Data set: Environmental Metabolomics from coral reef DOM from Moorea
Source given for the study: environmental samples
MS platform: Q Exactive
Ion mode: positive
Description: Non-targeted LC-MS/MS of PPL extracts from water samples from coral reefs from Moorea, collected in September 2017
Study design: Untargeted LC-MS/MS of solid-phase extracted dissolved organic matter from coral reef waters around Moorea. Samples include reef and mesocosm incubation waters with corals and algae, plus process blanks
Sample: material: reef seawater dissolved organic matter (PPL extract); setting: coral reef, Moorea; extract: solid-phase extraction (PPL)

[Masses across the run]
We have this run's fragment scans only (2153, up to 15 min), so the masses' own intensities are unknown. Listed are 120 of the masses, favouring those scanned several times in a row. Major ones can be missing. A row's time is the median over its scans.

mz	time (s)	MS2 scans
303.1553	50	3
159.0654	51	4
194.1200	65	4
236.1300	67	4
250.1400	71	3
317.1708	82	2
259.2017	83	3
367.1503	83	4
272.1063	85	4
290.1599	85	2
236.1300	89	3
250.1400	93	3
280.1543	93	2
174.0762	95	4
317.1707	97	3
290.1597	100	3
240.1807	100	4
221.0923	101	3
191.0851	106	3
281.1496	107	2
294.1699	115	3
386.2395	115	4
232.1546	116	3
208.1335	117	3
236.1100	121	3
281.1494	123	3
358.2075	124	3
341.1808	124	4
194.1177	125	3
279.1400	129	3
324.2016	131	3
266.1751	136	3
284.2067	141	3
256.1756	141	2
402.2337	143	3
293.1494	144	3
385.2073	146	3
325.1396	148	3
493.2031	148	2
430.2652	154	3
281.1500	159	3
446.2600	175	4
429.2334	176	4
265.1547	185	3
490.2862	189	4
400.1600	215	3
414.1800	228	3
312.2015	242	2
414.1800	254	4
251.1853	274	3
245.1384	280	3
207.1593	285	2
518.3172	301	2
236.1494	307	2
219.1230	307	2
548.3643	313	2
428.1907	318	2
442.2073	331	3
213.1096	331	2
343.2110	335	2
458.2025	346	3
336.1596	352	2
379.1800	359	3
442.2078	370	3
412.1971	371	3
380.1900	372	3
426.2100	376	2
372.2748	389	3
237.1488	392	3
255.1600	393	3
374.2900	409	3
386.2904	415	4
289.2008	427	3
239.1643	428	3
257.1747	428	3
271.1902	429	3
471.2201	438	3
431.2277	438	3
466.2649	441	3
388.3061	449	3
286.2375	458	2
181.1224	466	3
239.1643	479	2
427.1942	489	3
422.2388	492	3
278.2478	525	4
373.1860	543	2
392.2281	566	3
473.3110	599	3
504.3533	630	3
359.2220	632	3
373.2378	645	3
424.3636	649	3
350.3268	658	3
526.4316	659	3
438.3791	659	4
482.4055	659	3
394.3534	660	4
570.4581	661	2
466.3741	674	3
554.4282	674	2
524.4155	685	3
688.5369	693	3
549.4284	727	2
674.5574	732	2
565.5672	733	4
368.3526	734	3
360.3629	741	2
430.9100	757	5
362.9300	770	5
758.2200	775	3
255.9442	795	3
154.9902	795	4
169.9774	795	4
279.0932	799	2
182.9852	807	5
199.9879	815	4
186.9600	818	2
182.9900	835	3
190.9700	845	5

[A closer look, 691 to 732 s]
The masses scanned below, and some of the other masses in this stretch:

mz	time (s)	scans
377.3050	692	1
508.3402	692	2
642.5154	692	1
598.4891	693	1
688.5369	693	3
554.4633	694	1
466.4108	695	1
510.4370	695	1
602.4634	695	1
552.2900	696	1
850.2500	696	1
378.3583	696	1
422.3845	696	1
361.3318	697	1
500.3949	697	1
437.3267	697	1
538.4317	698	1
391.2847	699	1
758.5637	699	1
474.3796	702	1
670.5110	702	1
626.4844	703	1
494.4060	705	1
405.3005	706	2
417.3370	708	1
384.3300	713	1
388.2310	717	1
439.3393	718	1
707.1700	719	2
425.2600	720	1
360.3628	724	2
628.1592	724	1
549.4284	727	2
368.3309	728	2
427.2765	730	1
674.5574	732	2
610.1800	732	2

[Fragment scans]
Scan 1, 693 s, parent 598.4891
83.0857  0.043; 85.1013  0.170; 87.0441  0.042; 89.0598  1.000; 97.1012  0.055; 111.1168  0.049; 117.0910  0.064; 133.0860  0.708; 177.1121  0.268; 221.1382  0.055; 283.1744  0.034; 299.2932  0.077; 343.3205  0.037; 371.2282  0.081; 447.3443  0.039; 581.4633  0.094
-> [M+NH4]+ of C31H64O9; a weak lead is CCCCCCCCCCCCCCCOCCOCCOCCOCCOCCOCCOCCOCCO or something close to it. Confidence 0.68.
Peaks: 581.4633 C31H65O9+ | 371.2282 C16H35O9+ | 117.0910 C6H13O2+ | 111.1168 C8H15+ | 97.1012 C7H13+ | 87.0441 C4H7O2+ | 85.1013 C6H13+ | 83.0857 C6H11+

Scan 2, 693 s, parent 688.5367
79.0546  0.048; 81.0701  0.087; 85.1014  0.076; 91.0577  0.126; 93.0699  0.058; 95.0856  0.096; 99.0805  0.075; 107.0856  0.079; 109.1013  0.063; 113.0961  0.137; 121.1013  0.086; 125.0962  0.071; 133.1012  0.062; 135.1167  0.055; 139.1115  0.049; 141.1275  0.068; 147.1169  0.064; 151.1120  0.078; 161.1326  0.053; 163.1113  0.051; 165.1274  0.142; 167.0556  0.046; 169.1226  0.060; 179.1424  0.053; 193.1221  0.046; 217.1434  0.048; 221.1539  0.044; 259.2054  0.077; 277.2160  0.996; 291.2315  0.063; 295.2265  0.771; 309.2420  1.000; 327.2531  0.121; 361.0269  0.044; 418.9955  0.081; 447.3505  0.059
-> Candidate ion formulas, none certain: C38H74NO9+, score 0.80. The first would be C38H73NO9 as [M+H]+. Under C38H74NO9+: peaks explained: 327.2531 C19H35O4+, 309.2420 C19H33O3+, 295.2265 C18H31O3+, 291.2315 C19H31O2+, 277.2160 C18H29O2+, 259.2054 C18H27O+, 221.1539 C14H21O2+, 217.1434 C11H21O4+, 193.1221 C12H17O2+, 179.1424 C12H19O+, 169.1226 C10H17O2+, 167.0556 C5H11O6+, 165.1274 C11H17O+, 163.1113 C11H15O+, 161.1326 C12H17+, 151.1120 C10H15O+, 147.1169 C11H15+, 141.1275 C9H17O+, 139.1115 C9H15O+, 135.1167 C10H15+, 133.1012 C10H13+, 125.0962 C8H13O+, 121.1013 C9H13+, 113.0961 C7H13O+, 109.1013 C8H13+, 107.0856 C8H11+, 99.0805 C6H11O+, 95.0856 C7H11+, 93.0699 C7H9+, 85.1014 C6H13+, 81.0701 C6H9+, 79.0546 C6H7+.

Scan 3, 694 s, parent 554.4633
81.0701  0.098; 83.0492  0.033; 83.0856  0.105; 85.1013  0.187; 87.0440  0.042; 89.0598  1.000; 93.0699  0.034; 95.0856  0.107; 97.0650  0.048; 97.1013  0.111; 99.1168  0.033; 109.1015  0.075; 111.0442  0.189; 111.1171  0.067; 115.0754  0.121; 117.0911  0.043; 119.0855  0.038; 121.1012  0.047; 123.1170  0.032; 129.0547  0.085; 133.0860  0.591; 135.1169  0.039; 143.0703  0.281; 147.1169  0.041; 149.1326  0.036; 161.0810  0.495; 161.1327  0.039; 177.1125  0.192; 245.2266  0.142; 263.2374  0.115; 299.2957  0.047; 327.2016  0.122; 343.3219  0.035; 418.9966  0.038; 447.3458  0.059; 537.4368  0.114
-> [M+NH4]+ of C29H60O8; a weak lead is CCCCCCCCCCCCCCCOCCOCCOCCOCCOCCOCCOCCO or something close to it. Confidence 0.51.
Candidates for C29H60O8 [M+NH4]+, with the chance of each: CCCCCCCCCCCCCCCOCCOCCOCCOCCOCCOCCOCCO, p=0.27 | something else, p=0.73
Peaks: 537.4368 C29H61O8+ | 327.2016 C14H31O8+ | 263.2374 C18H31O+ | 245.2266 C18H29+ | 161.0810 C7H13O4+ | 147.1169 C11H15+ | 143.0703 C7H11O3+ | 129.0547 C6H9O3+ | 121.1012 C9H13+ | 117.0911 C6H13O2+ | 115.0754 C6H11O2+ | 111.1171 C8H15+ | 111.0442 C6H7O2+ | 109.1015 C8H13+ | 97.1013 C7H13+ | 97.0650 C6H9O+ | 95.0856 C7H11+ | 87.0440 C4H7O2+ | 85.1013 C6H13+ | 83.0856 C6H11+ | 81.0701 C6H9+

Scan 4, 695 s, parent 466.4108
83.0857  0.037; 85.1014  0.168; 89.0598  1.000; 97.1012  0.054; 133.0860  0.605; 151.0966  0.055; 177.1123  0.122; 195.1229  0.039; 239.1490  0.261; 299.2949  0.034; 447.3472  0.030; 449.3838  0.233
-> [M+NH4]+ of C25H52O6; a weak lead is CCCCCCCCCCCCCCCOCCOCCOCCOCCOCCO or something close to it. Confidence 0.54. Class: Organooxygen compounds.
Peaks: 449.3838 C25H53O6+ | 239.1490 C10H23O6+ | 151.0966 C6H15O4+ | 97.1012 C7H13+ | 85.1014 C6H13+

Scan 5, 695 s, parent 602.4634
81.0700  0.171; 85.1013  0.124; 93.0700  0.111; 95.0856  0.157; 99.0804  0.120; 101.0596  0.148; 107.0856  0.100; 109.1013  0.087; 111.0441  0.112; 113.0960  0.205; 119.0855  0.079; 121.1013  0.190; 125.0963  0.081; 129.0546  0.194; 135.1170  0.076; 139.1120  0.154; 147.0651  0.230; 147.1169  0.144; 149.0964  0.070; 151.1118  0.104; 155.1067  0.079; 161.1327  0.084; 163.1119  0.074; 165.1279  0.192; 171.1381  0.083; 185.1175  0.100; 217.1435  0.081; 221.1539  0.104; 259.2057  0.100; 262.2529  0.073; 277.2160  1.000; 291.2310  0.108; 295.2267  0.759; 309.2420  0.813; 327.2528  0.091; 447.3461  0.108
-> Tentative composition C33H64NO8+. Confidence 0.75.
Peaks: 327.2528 C19H35O4+ | 309.2420 C19H33O3+ | 295.2267 C18H31O3+ | 277.2160 C18H29O2+ | 262.2529 C18H32N+ | 259.2057 C18H27O+ | 221.1539 C14H21O2+ | 217.1435 C11H21O4+ | 185.1175 C10H17O3+ | 171.1381 C10H19O2+ | 165.1279 C11H17O+ | 163.1119 C11H15O+ | 161.1327 C12H17+ | 155.1067 C9H15O2+ | 151.1118 C10H15O+ | 149.0964 C10H13O+ | 147.1169 C11H15+ | 147.0651 C6H11O4+ | 139.1120 C9H15O+ | 135.1170 C10H15+ | 129.0546 C6H9O3+ | 125.0963 C8H13O+ | 121.1013 C9H13+ | 119.0855 C9H11+ | 113.0960 C7H13O+ | 111.0441 C6H7O2+ | 109.1013 C8H13+ | 107.0856 C8H11+ | 101.0596 C5H9O2+ | 99.0804 C6H11O+ | 95.0856 C7H11+ | 93.0700 C7H9+ | 85.1013 C6H13+ | 81.0700 C6H9+

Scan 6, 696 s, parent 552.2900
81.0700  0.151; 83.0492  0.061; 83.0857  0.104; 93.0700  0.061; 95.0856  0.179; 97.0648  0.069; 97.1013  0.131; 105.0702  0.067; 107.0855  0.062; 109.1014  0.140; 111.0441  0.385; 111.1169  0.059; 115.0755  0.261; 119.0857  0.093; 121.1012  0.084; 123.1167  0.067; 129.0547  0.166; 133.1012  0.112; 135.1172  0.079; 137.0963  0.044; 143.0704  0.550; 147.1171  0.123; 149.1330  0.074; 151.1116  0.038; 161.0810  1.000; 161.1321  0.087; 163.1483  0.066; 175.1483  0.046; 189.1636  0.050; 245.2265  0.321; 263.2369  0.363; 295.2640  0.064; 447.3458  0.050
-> Small ions: 163.1483 C12H19+, 161.0810 C7H13O4+, 149.1330 C11H17+, 147.1171 C11H15+, 143.0704 C7H11O3+, 135.1172 C10H15+, 133.1012 C10H13+, 129.0547 C6H9O3+, 123.1167 C9H15+, 121.1012 C9H13+, 119.0857 C9H11+, 115.0755 C6H11O2+, 111.1169 C8H15+, 111.0441 C6H7O2+, 109.1014 C8H13+, 107.0855 C8H11+, 105.0702 C8H9+, 97.1013 C7H13+, 97.0648 C6H9O+, 95.0856 C7H11+, 93.0700 C7H9+, 83.0857 C6H11+, 83.0492 C5H7O+, 81.0700 C6H9+.

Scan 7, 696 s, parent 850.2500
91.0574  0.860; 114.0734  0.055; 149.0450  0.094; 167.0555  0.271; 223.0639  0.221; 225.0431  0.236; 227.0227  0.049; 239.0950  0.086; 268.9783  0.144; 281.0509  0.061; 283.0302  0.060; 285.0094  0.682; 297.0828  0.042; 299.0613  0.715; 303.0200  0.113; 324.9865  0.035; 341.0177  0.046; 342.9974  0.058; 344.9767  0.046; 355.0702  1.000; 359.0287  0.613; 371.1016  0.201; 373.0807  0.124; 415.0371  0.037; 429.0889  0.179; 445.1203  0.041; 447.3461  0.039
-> Reads as siloxane background ion. Confidence 0.95.

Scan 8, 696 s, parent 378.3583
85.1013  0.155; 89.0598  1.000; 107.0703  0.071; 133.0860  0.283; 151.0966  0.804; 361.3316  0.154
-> [M+NH4]+ of C21H44O4; a weak lead is 2-[2-(2-pentadecoxyethoxy)ethoxy]ethanol, CCCCCCCCCCCCCCCOCCOCCOCCO or something close to it. Confidence 0.66. Class: Organooxygen compounds.
Peaks: 361.3316 C21H45O4+ | 151.0966 C6H15O4+ | 107.0703 C4H11O3+ | 85.1013 C6H13+

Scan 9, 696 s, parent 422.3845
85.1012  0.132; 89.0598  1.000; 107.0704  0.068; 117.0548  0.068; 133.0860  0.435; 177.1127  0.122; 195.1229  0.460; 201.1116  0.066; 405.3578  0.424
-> [M+NH4]+ of C23H48O5; a weak lead is 2-[2-[2-(2-pentadecoxyethoxy)ethoxy]ethoxy]ethanol, CCCCCCCCCCCCCCCOCCOCCOCCOCCO or something close to it. Confidence 0.69. Class: Organooxygen compounds.
Peaks: 405.3578 C23H49O5+ | 195.1229 C8H19O5+ | 117.0548 C5H9O3+ | 107.0704 C4H11O3+ | 85.1012 C6H13+

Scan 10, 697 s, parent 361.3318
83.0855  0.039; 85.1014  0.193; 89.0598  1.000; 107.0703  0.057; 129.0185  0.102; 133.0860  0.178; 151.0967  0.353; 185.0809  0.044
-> Comes out with scan 8, and together they fit one molecule, C21H44O4, as [M+NH4]+ there and [M+H]+ here. [M+H]+ of C21H44O4; probably 2-[2-(2-pentadecoxyethoxy)ethoxy]ethanol, CCCCCCCCCCCCCCCOCCOCCOCCO or a near isomer. Confidence 0.74. Class: Organooxygen compounds.
Peaks: 151.0967 C6H15O4+ | 107.0703 C4H11O3+ | 85.1014 C6H13+

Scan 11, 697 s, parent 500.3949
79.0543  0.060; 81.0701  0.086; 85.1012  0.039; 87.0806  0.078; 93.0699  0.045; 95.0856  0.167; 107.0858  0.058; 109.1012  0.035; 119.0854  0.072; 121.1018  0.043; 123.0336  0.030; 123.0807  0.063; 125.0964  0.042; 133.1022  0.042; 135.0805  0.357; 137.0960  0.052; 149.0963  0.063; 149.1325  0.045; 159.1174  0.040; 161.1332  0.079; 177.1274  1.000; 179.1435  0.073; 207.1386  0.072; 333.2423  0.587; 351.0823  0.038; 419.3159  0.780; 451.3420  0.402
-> Likely formula C28H50O6 ([M+NH4]+, ion C28H54NO6+). Confidence 0.89.
Peaks: 451.3420 C27H47O5+ | 419.3159 C26H43O4+ | 207.1386 C13H19O2+ | 179.1435 C12H19O+ | 177.1274 C12H17O+ | 161.1332 C12H17+ | 149.1325 C11H17+ | 149.0963 C10H13O+ | 137.0960 C9H13O+ | 135.0805 C9H11O+ | 133.1022 C10H13+ | 125.0964 C8H13O+ | 123.0807 C8H11O+ | 121.1018 C9H13+ | 119.0854 C9H11+ | 107.0858 C8H11+ | 95.0856 C7H11+ | 93.0699 C7H9+ | 87.0806 C5H11O+ | 81.0701 C6H9+ | 79.0543 C6H7+

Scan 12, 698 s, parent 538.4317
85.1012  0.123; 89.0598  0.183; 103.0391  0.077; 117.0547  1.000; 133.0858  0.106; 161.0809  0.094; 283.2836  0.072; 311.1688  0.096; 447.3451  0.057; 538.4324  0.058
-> [M+NH4]+ of C28H56O8; probably CCCCCCCCCCCCCCCOCCOCCOCCOCCOCCOCC(=O)OC or a near isomer. Confidence 0.71. Class: Carboxylic acids and derivatives.
Peaks: 538.4324 C28H60NO8+ precursor | 161.0809 C7H13O4+ | 117.0547 C5H9O3+ | 103.0391 C4H7O3+ | 85.1012 C6H13+

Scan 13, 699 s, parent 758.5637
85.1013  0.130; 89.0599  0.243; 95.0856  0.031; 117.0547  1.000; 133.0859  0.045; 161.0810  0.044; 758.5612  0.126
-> Tentative composition C38H80NO13+. This spectrum alone may not be enough to confirm it. Confidence 0.53.
Candidates for C38H76O13 [M+NH4]+, with the chance of each: CCCCCCCCCCCCCCCC(=O)OCCOCCOCCOCCOCCOCCOCCOCCOCCOCCOCCO, p=0.27 | something else, p=0.73
Peaks: 758.5612 C38H80NO13+ precursor | 161.0810 C7H13O4+ | 133.0859 C6H13O3+ | 117.0547 C5H9O3+ | 89.0599 C4H9O2+ | 85.1013 C6H13+

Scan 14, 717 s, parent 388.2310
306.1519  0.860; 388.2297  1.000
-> Tentative composition C21H28F2N5+. Confidence 0.65.
Candidates for C21H27F2N5 [M+H]+, with the chance of each: FC(F)c1cc(-c2ccnc(NC3CCCCC3)c2)nc(N2CCNCC2)c1, p=0.37 | something else, p=0.63
Peaks: 388.2297 C21H28F2N5+ precursor | 306.1519 C15H18F2N5+

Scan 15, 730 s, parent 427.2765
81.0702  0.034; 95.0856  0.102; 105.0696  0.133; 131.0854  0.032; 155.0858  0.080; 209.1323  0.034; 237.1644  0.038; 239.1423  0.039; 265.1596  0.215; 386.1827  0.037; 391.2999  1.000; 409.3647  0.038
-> Precursor loses HCl to 391.2999. Small ions: 155.0858 C12H11+, 105.0696 C8H9+, 95.0856 C7H11+. Candidate ion formulas, none certain: C28H40ClO+, score 0.44.

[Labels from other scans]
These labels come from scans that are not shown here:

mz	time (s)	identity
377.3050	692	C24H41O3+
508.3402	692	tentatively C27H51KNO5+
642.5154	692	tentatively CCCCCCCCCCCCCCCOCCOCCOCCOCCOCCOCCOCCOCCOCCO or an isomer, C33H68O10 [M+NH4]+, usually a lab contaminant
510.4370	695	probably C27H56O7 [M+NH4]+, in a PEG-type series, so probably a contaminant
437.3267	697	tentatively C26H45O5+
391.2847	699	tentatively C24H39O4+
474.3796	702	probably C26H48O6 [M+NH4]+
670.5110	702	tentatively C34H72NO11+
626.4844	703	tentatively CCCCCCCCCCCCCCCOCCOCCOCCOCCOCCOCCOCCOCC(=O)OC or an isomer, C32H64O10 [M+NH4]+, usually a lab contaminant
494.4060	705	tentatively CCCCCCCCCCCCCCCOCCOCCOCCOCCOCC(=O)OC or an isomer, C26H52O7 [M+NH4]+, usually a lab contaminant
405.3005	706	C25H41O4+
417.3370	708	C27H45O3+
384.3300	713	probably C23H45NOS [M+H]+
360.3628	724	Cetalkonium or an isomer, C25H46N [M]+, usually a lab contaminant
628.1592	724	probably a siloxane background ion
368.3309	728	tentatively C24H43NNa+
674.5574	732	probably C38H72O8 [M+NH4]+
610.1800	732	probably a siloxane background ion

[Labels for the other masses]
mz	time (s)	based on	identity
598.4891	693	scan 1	tentatively CCCCCCCCCCCCCCCOCCOCCOCCOCCOCCOCCOCCOCCO or an isomer, C31H64O9 [M+NH4]+, usually a lab contaminant
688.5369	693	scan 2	unknown
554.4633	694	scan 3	tentatively CCCCCCCCCCCCCCCOCCOCCOCCOCCOCCOCCOCCO or an isomer, C29H60O8 [M+NH4]+, usually a lab contaminant
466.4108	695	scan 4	tentatively CCCCCCCCCCCCCCCOCCOCCOCCOCCOCCO or an isomer, C25H52O6 [M+NH4]+, usually a lab contaminant
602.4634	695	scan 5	tentatively C33H64NO8+
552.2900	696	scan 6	unknown
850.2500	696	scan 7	probably a siloxane background ion
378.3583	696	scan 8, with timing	probably [M+NH4]+ of the molecule that gives 361.3318 (likely 2-[2-(2-pentadecoxyethoxy)ethoxy]ethanol or an isomer), usually a lab contaminant
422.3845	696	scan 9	tentatively 2-[2-[2-(2-pentadecoxyethoxy)ethoxy]ethoxy]ethanol or an isomer, C23H48O5 [M+NH4]+, usually a lab contaminant
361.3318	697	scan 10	likely 2-[2-(2-pentadecoxyethoxy)ethoxy]ethanol or an isomer, C21H44O4 [M+H]+, usually a lab contaminant
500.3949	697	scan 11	probably C28H50O6 [M+NH4]+
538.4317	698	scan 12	likely CCCCCCCCCCCCCCCOCCOCCOCCOCCOCCOCC(=O)OC or an isomer, C28H56O8 [M+NH4]+, usually a lab contaminant
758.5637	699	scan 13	tentatively C38H80NO13+
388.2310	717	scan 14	tentatively C21H28F2N5+
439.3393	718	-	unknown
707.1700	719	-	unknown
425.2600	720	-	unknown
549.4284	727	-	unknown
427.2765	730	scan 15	unknown

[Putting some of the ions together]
- At 697 s, 2 masses probably come from one molecule, likely 2-[2-(2-pentadecoxyethoxy)ethoxy]ethanol or an isomer (C21H44O4), usually a lab contaminant: 361.3318 [M+H]+ and 378.3583 [M+NH4]+.